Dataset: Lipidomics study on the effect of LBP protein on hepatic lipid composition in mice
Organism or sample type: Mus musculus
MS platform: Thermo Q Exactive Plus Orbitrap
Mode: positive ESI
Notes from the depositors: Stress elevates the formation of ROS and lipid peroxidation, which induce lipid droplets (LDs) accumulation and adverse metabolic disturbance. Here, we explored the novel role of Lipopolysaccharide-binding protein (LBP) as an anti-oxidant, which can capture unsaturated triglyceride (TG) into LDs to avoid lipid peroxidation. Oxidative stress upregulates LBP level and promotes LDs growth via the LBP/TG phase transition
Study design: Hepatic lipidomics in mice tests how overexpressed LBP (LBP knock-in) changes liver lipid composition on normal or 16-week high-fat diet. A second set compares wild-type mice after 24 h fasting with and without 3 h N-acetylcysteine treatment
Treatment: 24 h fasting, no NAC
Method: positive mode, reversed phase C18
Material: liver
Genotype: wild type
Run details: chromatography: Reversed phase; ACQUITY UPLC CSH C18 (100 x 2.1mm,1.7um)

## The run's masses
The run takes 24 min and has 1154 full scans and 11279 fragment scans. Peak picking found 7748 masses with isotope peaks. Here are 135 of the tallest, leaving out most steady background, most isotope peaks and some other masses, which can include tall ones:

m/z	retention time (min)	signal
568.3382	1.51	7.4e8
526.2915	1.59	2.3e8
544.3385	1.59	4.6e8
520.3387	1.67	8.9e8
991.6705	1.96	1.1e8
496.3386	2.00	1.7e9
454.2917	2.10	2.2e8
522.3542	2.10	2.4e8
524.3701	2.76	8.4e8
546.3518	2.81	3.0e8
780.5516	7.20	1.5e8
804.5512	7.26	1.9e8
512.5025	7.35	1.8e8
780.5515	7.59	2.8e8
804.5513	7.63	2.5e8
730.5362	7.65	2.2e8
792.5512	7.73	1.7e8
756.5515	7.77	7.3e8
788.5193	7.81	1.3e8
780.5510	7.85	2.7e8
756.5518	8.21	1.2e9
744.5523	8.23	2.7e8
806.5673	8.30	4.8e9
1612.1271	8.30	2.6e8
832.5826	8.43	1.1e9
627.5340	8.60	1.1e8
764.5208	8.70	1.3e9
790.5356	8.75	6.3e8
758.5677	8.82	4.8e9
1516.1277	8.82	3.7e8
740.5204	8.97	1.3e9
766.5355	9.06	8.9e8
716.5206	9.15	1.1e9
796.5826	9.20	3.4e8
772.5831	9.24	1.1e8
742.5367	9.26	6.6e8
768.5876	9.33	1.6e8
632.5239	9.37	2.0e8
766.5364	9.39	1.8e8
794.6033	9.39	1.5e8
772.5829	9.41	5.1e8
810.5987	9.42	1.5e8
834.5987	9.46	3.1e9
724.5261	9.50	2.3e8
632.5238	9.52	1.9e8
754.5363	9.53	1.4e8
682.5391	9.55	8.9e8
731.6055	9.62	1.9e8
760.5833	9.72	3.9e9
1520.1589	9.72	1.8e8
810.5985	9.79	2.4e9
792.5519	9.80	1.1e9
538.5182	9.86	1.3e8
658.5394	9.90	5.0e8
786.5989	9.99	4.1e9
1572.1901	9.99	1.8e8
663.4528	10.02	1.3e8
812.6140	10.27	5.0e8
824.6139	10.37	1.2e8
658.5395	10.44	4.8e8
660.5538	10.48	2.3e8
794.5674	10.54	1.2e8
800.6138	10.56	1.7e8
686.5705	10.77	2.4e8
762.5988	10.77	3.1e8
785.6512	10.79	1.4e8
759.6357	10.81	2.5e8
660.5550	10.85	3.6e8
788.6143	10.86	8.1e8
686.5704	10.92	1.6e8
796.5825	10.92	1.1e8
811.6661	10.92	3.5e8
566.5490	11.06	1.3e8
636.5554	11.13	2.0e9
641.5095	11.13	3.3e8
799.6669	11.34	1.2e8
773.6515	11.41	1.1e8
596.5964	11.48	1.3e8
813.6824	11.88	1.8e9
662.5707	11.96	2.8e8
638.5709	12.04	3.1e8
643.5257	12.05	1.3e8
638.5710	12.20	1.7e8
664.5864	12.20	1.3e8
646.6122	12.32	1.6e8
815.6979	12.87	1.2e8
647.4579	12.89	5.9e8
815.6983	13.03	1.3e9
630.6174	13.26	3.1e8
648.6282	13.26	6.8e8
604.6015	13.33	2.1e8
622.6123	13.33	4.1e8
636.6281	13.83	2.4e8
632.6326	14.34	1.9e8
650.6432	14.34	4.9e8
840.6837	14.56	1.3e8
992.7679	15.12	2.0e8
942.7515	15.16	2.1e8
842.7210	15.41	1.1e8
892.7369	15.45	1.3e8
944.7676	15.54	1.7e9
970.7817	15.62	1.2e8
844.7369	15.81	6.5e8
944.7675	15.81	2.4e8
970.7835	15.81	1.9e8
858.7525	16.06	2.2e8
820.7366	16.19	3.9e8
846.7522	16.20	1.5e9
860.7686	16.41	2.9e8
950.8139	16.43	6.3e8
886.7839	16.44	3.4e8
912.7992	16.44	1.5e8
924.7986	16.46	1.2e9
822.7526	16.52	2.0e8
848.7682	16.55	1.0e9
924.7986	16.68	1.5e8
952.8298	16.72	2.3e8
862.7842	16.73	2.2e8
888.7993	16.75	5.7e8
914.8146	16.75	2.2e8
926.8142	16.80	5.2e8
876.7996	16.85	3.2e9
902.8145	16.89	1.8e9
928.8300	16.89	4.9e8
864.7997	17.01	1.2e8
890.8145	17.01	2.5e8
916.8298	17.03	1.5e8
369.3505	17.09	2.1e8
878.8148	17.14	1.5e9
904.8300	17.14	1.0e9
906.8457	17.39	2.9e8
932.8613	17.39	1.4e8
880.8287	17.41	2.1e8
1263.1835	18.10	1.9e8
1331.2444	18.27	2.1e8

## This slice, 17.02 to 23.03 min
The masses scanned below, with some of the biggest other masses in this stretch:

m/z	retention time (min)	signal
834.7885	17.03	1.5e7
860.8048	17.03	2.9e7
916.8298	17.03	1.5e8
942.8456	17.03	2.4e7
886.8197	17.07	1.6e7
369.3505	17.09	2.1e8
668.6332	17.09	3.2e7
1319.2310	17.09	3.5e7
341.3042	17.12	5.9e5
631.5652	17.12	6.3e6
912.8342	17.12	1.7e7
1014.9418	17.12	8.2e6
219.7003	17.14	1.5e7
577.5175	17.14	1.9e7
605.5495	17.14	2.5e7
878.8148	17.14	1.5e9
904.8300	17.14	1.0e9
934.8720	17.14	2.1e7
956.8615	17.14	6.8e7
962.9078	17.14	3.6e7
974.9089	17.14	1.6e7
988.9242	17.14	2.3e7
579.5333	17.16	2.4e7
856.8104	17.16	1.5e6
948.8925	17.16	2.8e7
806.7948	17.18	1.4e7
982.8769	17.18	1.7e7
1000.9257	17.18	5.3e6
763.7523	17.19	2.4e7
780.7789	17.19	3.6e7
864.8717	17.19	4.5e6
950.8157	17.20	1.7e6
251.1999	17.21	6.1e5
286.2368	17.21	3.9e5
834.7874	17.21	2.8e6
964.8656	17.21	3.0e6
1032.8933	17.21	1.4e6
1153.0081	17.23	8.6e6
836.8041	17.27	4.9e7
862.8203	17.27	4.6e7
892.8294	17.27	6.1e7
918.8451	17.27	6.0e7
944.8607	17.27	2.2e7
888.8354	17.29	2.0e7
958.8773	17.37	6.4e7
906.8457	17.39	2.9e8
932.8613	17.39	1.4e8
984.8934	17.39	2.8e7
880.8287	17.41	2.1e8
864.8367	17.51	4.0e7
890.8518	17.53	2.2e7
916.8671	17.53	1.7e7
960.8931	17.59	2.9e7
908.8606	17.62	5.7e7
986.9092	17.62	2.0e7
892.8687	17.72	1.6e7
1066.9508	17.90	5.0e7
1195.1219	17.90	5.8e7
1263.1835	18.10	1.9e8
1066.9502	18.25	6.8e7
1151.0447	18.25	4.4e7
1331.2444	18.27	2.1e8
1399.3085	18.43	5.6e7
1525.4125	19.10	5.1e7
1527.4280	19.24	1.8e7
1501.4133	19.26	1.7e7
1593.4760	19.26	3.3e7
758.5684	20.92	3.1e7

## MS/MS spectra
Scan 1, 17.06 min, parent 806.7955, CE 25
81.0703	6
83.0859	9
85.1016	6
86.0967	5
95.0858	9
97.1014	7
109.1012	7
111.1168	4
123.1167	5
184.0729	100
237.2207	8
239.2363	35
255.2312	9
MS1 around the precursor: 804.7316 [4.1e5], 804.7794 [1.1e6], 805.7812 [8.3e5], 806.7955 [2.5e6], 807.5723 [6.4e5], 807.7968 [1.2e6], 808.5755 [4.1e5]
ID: Small ions: 123.1167 C9H15+, 109.1012 C8H13+, 97.1014 C7H13+, 95.0858 C7H11+, 85.1016 C6H13+, 83.0859 C6H11+, 81.0703 C6H9+.

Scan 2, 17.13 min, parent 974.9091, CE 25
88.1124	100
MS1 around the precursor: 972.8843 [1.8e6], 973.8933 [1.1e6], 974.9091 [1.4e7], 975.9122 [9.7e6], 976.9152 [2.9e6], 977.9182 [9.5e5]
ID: Composition C62H120NO6+; not identified further. Class: Glycerolipids.

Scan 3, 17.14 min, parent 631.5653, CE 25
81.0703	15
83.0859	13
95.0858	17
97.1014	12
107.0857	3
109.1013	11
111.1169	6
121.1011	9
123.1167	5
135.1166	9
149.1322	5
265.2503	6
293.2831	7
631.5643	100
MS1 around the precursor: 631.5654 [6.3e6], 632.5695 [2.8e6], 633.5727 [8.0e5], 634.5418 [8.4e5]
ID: Composition C41H75O4+; not identified further. Class: Glycerolipids.
Peak formulas, by exact mass: 81.0703 C6H9+; 83.0859 C6H11+; 95.0858 C7H11+; 97.1014 C7H13+; 107.0857 C8H11+; 109.1013 C8H13+; 111.1169 C8H15+; 121.1011 C9H13+; 123.1167 C9H15+; 135.1166 C10H15+; 149.1322 C11H17+; 293.2831 C20H37O+; 631.5643 C41H75O4+ precursor

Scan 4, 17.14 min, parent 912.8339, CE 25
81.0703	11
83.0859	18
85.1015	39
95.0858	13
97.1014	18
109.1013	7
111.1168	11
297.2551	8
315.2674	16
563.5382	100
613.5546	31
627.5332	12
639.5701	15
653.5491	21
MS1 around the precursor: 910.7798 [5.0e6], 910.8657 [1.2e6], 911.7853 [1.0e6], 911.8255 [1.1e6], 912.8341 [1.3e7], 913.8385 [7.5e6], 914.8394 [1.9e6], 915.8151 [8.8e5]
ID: Ion C59H110NO5+, likely [M+NH4]+ of C59H106O5; structure open.
Peak formulas, by exact mass: 81.0703 C6H9+; 83.0859 C6H11+; 85.1015 C6H13+; 95.0858 C7H11+; 97.1014 C7H13+; 109.1013 C8H13+; 111.1168 C8H15+; 315.2674 C22H35O+; 563.5382 C37H71O3+; 613.5546 C41H73O3+; 627.5332 C41H71O4+; 639.5701 C43H75O3+

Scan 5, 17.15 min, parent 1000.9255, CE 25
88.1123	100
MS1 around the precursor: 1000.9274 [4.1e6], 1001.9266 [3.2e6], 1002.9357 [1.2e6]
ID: Tentative composition C64H122NO6+. A better scan would help confirm this.

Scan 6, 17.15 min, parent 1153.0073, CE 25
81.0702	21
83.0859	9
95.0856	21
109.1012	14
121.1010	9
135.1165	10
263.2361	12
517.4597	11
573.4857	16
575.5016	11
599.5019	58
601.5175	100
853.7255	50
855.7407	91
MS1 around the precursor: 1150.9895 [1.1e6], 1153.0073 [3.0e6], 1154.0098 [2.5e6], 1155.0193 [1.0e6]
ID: Tentative composition C73H134NO8+.

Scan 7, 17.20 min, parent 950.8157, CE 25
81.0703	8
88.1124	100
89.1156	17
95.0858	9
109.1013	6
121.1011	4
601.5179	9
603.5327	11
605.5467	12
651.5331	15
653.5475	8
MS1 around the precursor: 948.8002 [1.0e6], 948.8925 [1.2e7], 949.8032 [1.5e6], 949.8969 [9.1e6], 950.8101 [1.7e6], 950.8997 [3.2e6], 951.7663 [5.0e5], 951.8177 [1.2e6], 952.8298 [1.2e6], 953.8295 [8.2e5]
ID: Composition C61H108NO6+; not identified further. Class: Glycerolipids.
Peak formulas, by exact mass: 81.0703 C6H9+; 95.0858 C7H11+; 109.1013 C8H13+; 121.1011 C9H13+; 601.5179 C39H69O4+; 651.5331 C43H71O4+

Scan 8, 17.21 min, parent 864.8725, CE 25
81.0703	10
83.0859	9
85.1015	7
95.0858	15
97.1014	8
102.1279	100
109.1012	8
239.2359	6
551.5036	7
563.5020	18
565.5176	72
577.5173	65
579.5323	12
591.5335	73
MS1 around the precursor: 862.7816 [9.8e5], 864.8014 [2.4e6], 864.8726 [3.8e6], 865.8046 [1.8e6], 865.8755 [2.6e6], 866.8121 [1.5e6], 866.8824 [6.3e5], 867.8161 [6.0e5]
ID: Small ions: 109.1012 C8H13+, 102.1279 C6H16N+, 97.1014 C7H13+, 95.0858 C7H11+, 85.1015 C6H13+, 83.0859 C6H11+, 81.0703 C6H9+.

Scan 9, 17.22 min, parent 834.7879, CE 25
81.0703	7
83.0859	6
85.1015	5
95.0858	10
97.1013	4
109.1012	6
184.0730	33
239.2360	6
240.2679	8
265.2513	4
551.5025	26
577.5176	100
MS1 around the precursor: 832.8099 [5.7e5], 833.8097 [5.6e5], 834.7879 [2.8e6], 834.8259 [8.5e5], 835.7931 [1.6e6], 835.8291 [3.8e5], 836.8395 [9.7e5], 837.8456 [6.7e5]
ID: Small ions: 109.1012 C8H13+, 95.0858 C7H11+, 85.1015 C6H13+, 83.0859 C6H11+, 81.0703 C6H9+.

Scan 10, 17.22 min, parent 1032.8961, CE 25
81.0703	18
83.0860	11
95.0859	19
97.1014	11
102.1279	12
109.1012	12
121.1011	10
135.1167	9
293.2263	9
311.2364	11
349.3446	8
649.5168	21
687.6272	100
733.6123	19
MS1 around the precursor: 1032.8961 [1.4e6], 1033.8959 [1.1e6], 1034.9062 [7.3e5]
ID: Composition C67H118NO6+; not identified further. Class: Glycerolipids.
Peak formulas, by exact mass: 81.0703 C6H9+; 83.0860 C6H11+; 95.0859 C7H11+; 97.1014 C7H13+; 109.1012 C8H13+; 121.1011 C9H13+; 135.1167 C10H15+; 293.2263 C22H29+; 311.2364 C22H31O+; 687.6272 C45H83O4+; 733.6123 C49H81O4+

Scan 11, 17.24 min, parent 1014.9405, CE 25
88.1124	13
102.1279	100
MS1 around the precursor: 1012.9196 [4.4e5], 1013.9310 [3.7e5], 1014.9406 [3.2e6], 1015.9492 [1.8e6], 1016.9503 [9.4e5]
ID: Composition C65H124NO6+; not identified further. Class: Glycerolipids.

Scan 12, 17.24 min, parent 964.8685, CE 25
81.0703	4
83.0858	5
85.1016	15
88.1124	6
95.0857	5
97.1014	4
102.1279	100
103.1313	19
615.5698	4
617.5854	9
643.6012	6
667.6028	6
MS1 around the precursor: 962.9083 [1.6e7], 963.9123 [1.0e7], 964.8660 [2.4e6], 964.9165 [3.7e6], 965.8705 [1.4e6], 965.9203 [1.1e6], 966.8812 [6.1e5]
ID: Tentative composition C63H114NO5+. Another ion of the same compound would help confirm this. The spectrum may be mixed.
Peak formulas, by exact mass: 81.0703 C6H9+; 83.0858 C6H11+; 85.1016 C6H13+; 88.1124 C5H14N+; 95.0857 C7H11+; 97.1014 C7H13+; 102.1279 C6H16N+; 615.5698 C41H75O3+; 617.5854 C41H77O3+; 643.6012 C43H79O3+; 667.6028 C45H79O3+

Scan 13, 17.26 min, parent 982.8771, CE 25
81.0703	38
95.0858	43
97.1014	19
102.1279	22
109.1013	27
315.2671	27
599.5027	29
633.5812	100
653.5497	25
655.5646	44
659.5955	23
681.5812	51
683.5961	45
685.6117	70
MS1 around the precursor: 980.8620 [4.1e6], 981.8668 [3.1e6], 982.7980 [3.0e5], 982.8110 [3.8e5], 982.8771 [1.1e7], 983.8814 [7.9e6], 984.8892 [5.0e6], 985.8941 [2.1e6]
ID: Composition C63H116NO6+; not identified further. Class: Glycerolipids.
Peak formulas, by exact mass: 81.0703 C6H9+; 95.0858 C7H11+; 97.1014 C7H13+; 109.1013 C8H13+; 599.5027 C39H67O4+; 633.5812 C41H77O4+; 653.5497 C43H73O4+; 655.5646 C43H75O4+; 659.5955 C43H79O4+; 681.5812 C45H77O4+; 683.5961 C45H79O4+; 685.6117 C45H81O4+

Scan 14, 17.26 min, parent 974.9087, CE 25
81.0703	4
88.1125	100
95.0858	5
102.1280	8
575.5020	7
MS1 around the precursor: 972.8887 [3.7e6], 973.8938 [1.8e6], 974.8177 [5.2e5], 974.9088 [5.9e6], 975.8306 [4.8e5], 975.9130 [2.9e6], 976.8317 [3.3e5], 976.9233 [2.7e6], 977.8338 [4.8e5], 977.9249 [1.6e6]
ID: Tentative composition C62H120NO6+.
Peak formulas, by exact mass: 81.0703 C6H9+; 95.0858 C7H11+; 575.5020 C37H67O4+

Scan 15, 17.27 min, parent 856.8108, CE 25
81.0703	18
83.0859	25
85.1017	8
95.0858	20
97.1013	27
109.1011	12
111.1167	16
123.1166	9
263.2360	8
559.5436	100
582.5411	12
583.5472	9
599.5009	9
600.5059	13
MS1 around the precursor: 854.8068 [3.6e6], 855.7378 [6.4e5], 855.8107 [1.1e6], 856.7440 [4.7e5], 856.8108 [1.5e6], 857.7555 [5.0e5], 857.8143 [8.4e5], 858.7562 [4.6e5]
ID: Formula C56H102O4 ([M+NH4]+), rings plus double bonds: 6. No structure assigned.
Peak formulas, by exact mass: 81.0703 C6H9+; 83.0859 C6H11+; 85.1017 C6H13+; 95.0858 C7H11+; 97.1013 C7H13+; 109.1011 C8H13+; 111.1167 C8H15+; 123.1166 C9H15+; 559.5436 C38H71O2+; 583.5472 C40H71O2+

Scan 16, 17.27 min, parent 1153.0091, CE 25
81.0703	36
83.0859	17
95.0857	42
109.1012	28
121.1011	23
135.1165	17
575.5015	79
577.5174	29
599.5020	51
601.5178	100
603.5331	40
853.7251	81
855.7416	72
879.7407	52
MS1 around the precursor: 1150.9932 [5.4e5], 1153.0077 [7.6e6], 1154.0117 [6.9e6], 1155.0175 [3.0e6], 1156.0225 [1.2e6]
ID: Tentative composition C73H134NO8+.

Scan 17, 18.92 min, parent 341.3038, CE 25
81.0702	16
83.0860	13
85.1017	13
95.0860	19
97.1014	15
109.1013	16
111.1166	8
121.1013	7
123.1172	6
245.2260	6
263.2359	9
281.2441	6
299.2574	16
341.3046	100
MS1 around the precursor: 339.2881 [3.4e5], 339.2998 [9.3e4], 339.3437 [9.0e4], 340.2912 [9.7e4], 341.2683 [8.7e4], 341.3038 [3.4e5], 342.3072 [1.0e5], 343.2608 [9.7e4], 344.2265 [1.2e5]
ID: Ion C21H41O3+, likely [M+H]+ of C21H40O3; structure open.
Peak formulas, by exact mass: 81.0702 C6H9+; 83.0860 C6H11+; 85.1017 C6H13+; 95.0860 C7H11+; 97.1014 C7H13+; 109.1013 C8H13+; 111.1166 C8H15+; 121.1013 C9H13+; 123.1172 C9H15+; 245.2260 C18H29+; 299.2574 C18H35O3+ (loss of C3H6); 341.3046 C21H41O3+ precursor

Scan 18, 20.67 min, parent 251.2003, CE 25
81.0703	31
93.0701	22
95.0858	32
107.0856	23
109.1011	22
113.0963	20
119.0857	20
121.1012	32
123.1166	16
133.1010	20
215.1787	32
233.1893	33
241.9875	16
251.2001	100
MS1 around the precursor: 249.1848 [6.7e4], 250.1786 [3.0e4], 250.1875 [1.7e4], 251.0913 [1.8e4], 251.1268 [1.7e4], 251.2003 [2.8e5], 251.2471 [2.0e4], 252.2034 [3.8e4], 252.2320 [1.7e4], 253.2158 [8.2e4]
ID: Composition C16H27O2+; not identified further.
Peak formulas, by exact mass: 81.0703 C6H9+; 93.0701 C7H9+; 95.0858 C7H11+; 107.0856 C8H11+; 109.1011 C8H13+; 113.0963 C7H13O+; 119.0857 C9H11+; 121.1012 C9H13+; 123.1166 C9H15+; 133.1010 C10H13+; 233.1893 C16H25O+ (loss of H2O); 251.2001 C16H27O2+ precursor

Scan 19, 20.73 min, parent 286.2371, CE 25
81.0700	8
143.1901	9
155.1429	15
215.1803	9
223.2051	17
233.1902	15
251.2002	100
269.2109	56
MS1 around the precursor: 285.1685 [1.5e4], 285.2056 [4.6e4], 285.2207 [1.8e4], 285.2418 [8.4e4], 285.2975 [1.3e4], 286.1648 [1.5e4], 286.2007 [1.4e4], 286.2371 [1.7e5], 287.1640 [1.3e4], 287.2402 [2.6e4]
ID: Ion C16H32NO3+, likely [M+NH4]+ of C16H28O3; structure open.
Peak formulas, by exact mass: 81.0700 C6H9+; 155.1429 C10H19O+; 215.1803 C16H23+; 223.2051 C15H27O+ (loss of CH5NO2); 233.1902 C16H25O+ (loss of 2 H2O + NH3); 251.2002 C16H27O2+ (loss of H2O + NH3); 269.2109 C16H29O3+ (loss of NH3)

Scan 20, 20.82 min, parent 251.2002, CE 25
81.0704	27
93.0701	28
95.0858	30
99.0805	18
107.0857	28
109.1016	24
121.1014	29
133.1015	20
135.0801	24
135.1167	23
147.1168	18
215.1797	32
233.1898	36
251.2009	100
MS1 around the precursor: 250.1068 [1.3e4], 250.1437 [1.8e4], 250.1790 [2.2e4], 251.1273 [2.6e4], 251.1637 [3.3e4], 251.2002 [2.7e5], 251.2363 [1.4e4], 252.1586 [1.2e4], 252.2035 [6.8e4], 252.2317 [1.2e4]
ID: Appears at about the same time as scan 19, whose fragments include this mass, so it may be a piece broken off in the ion source. From this scan alone: Composition C16H27O2+; not identified further.
Peak formulas, by exact mass: 81.0704 C6H9+; 93.0701 C7H9+; 95.0858 C7H11+; 99.0805 C6H11O+; 107.0857 C8H11+; 109.1016 C8H13+; 121.1014 C9H13+; 133.1015 C10H13+; 135.0801 C9H11O+; 135.1167 C10H15+; 147.1168 C11H15+; 215.1797 C16H23+ (loss of 2 H2O); 233.1898 C16H25O+ (loss of H2O); 251.2009 C16H27O2+ precursor

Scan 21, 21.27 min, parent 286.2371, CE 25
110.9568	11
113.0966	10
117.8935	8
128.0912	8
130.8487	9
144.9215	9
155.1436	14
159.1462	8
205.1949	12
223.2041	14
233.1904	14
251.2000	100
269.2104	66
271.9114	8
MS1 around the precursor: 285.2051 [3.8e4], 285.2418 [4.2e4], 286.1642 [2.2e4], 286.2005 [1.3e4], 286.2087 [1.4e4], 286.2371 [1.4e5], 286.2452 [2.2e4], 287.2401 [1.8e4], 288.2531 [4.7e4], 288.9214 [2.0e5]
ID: Ion C16H32NO3+, likely [M+NH4]+ of C16H28O3; structure open.
Peak formulas, by exact mass: 113.0966 C7H13O+; 155.1436 C10H19O+; 205.1949 C15H25+; 233.1904 C16H25O+ (loss of 2 H2O + NH3); 251.2000 C16H27O2+ (loss of H2O + NH3); 269.2104 C16H29O3+ (loss of NH3)

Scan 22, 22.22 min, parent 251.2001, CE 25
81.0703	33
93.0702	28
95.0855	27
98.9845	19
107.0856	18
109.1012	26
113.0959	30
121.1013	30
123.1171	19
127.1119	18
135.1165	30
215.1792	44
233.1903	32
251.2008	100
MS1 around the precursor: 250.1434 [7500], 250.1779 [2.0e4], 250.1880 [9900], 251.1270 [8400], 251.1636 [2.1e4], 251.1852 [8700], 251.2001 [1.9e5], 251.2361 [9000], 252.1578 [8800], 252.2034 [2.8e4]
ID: This mass peaks at the same time as that of scan 19, whose fragments include this mass, so it may be a piece formed before the scan. From this scan alone: Composition C16H27O2+; not identified further.
Peak formulas, by exact mass: 81.0703 C6H9+; 93.0702 C7H9+; 95.0855 C7H11+; 107.0856 C8H11+; 109.1012 C8H13+; 113.0959 C7H13O+; 121.1013 C9H13+; 123.1171 C9H15+; 127.1119 C8H15O+; 135.1165 C10H15+; 215.1792 C16H23+ (loss of 2 H2O); 233.1903 C16H25O+ (loss of H2O); 251.2008 C16H27O2+ precursor

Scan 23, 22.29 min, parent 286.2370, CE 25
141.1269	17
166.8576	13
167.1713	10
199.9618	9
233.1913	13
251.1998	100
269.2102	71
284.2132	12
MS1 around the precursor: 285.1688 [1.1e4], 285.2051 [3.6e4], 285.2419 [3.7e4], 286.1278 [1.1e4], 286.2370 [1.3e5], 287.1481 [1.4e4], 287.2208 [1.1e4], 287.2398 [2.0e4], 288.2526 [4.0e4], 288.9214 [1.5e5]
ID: Ion C16H32NO3+, likely [M+NH4]+ of C16H28O3; structure open.
Peak formulas, by exact mass: 141.1269 C9H17O+; 233.1913 C16H25O+ (loss of 2 H2O + NH3); 251.1998 C16H27O2+ (loss of H2O + NH3)

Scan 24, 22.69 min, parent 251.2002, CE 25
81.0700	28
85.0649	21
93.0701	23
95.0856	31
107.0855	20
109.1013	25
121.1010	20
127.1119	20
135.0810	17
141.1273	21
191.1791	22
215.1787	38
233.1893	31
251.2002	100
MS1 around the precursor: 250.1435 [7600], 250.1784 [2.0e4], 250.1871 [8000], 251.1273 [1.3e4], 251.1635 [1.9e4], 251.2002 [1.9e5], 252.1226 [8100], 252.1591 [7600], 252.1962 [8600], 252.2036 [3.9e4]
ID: This mass peaks at the same time as that of scan 19, whose fragments include this mass, so it may be a piece formed before the scan. Without that clue: Composition C16H27O2+; not identified further.
Peak formulas, by exact mass: 81.0700 C6H9+; 85.0649 C5H9O+; 93.0701 C7H9+; 95.0856 C7H11+; 107.0855 C8H11+; 109.1013 C8H13+; 121.1010 C9H13+; 127.1119 C8H15O+; 135.0810 C9H11O+; 141.1273 C9H17O+; 191.1791 C14H23+ (loss of C2H4O2); 215.1787 C16H23+ (loss of 2 H2O); 233.1893 C16H25O+ (loss of H2O); 251.2002 C16H27O2+ precursor

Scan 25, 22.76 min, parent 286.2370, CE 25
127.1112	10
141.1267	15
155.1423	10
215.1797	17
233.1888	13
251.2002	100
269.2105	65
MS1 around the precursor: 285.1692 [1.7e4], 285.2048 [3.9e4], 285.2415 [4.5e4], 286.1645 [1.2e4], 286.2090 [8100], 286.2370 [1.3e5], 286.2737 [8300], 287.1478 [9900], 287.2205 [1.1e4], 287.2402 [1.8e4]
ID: Ion C16H32NO3+, likely [M+NH4]+ of C16H28O3; structure open.
Peak formulas, by exact mass: 127.1112 C8H15O+; 141.1267 C9H17O+; 155.1423 C10H19O+; 215.1797 C16H23+; 251.2002 C16H27O2+ (loss of H2O + NH3); 269.2105 C16H29O3+ (loss of NH3)

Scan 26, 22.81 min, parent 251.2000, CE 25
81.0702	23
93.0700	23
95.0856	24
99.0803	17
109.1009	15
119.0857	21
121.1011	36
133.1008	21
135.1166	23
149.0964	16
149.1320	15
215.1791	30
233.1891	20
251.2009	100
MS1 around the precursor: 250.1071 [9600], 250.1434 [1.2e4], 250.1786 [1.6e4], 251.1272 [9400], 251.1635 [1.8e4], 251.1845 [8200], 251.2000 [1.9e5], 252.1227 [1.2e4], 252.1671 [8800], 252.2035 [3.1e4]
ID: This mass peaks at the same time as that of scan 19, which has this ion among its fragments, so it may be a piece formed before the scan. Without that clue: Composition C16H27O2+; not identified further.
Peak formulas, by exact mass: 81.0702 C6H9+; 93.0700 C7H9+; 95.0856 C7H11+; 99.0803 C6H11O+; 109.1009 C8H13+; 119.0857 C9H11+; 121.1011 C9H13+; 133.1008 C10H13+; 135.1166 C10H15+; 149.0964 C10H13O+; 149.1320 C11H17+; 215.1791 C16H23+ (loss of 2 H2O); 251.2009 C16H27O2+ precursor

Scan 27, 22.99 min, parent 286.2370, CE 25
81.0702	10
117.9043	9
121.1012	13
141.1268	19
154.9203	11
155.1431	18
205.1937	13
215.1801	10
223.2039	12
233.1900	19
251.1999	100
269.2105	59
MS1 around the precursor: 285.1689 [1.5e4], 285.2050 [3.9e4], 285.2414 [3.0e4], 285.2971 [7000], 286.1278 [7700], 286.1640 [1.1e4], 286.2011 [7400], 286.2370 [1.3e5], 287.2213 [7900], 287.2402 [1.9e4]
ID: Ion C16H32NO3+, likely [M+NH4]+ of C16H28O3; structure open.
Peak formulas, by exact mass: 81.0702 C6H9+; 121.1012 C9H13+; 141.1268 C9H17O+; 155.1431 C10H19O+; 215.1801 C16H23+; 233.1900 C16H25O+ (loss of 2 H2O + NH3); 251.1999 C16H27O2+ (loss of H2O + NH3); 269.2105 C16H29O3+ (loss of NH3)

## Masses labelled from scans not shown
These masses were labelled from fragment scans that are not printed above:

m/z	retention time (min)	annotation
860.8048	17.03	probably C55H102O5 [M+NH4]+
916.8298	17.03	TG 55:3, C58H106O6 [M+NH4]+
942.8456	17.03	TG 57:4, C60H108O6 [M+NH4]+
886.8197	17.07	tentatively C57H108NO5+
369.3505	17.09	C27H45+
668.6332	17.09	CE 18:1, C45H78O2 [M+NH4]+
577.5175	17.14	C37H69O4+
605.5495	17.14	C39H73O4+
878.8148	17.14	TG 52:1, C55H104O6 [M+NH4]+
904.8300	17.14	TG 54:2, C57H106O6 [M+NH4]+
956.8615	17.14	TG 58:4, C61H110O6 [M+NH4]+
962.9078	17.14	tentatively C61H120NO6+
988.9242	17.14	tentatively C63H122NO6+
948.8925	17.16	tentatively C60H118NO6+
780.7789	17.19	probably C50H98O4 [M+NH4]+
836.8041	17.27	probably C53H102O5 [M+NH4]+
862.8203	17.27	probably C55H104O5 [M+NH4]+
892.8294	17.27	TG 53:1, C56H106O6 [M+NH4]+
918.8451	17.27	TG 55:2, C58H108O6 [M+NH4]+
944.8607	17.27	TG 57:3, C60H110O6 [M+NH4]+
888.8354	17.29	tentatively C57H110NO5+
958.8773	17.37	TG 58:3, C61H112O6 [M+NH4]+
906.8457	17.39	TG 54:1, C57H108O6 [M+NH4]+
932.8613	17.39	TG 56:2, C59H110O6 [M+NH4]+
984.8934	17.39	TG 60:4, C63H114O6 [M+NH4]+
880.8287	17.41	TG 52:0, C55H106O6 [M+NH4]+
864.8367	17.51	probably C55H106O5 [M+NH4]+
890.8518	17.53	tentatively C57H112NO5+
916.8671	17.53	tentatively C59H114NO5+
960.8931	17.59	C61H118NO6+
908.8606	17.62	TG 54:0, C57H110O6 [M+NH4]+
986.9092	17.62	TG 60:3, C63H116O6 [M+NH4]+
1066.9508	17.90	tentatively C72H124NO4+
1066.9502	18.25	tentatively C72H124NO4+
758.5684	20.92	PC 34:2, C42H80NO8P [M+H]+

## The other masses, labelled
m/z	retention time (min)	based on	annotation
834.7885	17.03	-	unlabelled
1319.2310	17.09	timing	probably [2M+NH4]+ of the molecule that gives 668.6332 (CE 18:1)
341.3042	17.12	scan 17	probably C21H40O3 [M+H]+
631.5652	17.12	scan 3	C41H75O4+
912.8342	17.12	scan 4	probably C59H106O5 [M+NH4]+
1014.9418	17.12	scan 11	C65H124NO6+
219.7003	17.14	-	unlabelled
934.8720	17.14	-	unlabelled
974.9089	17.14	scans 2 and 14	C62H120NO6+
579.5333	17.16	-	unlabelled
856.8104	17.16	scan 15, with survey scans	probably an isotope peak of 852.7991, and not the ion that its scan alone suggests
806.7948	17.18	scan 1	unlabelled
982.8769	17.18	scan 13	C63H116NO6+
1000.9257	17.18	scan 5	tentatively C64H122NO6+
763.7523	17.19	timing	probably [M+H]+ of the molecule that gives 780.7789 (C50H98O4)
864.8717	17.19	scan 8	unlabelled
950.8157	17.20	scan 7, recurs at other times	C61H108NO6+ (perhaps background, or a peak's tail)
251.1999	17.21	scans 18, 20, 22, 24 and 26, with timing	C16H27O2+, probably an in-source fragment of the molecule that gives 286.2368 (C16H28O3)
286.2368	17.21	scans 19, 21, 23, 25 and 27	probably C16H28O3 [M+NH4]+
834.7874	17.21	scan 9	unlabelled
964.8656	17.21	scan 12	tentatively C63H114NO5+ (the spectrum may be mixed)
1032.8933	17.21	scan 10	C67H118NO6+
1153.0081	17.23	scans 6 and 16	tentatively C73H134NO8+
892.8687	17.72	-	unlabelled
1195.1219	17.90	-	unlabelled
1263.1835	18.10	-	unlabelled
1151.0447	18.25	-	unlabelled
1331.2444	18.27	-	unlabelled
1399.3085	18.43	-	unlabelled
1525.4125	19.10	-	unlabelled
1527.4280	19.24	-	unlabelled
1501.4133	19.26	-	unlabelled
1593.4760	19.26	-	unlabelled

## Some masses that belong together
- At 17.09 min, 2 masses probably come from one molecule, CE 18:1 (C45H78O2): 668.6332 [M+NH4]+ and 1319.2310 [2M+NH4]+.
- At 17.19 min, 2 masses probably come from one molecule, C50H98O4: 780.7789 [M+NH4]+ and 763.7523 [M+H]+.
- At 17.21 min, 2 masses probably come from one molecule, C16H28O3: 286.2368 [M+NH4]+ and 251.1999 fragment.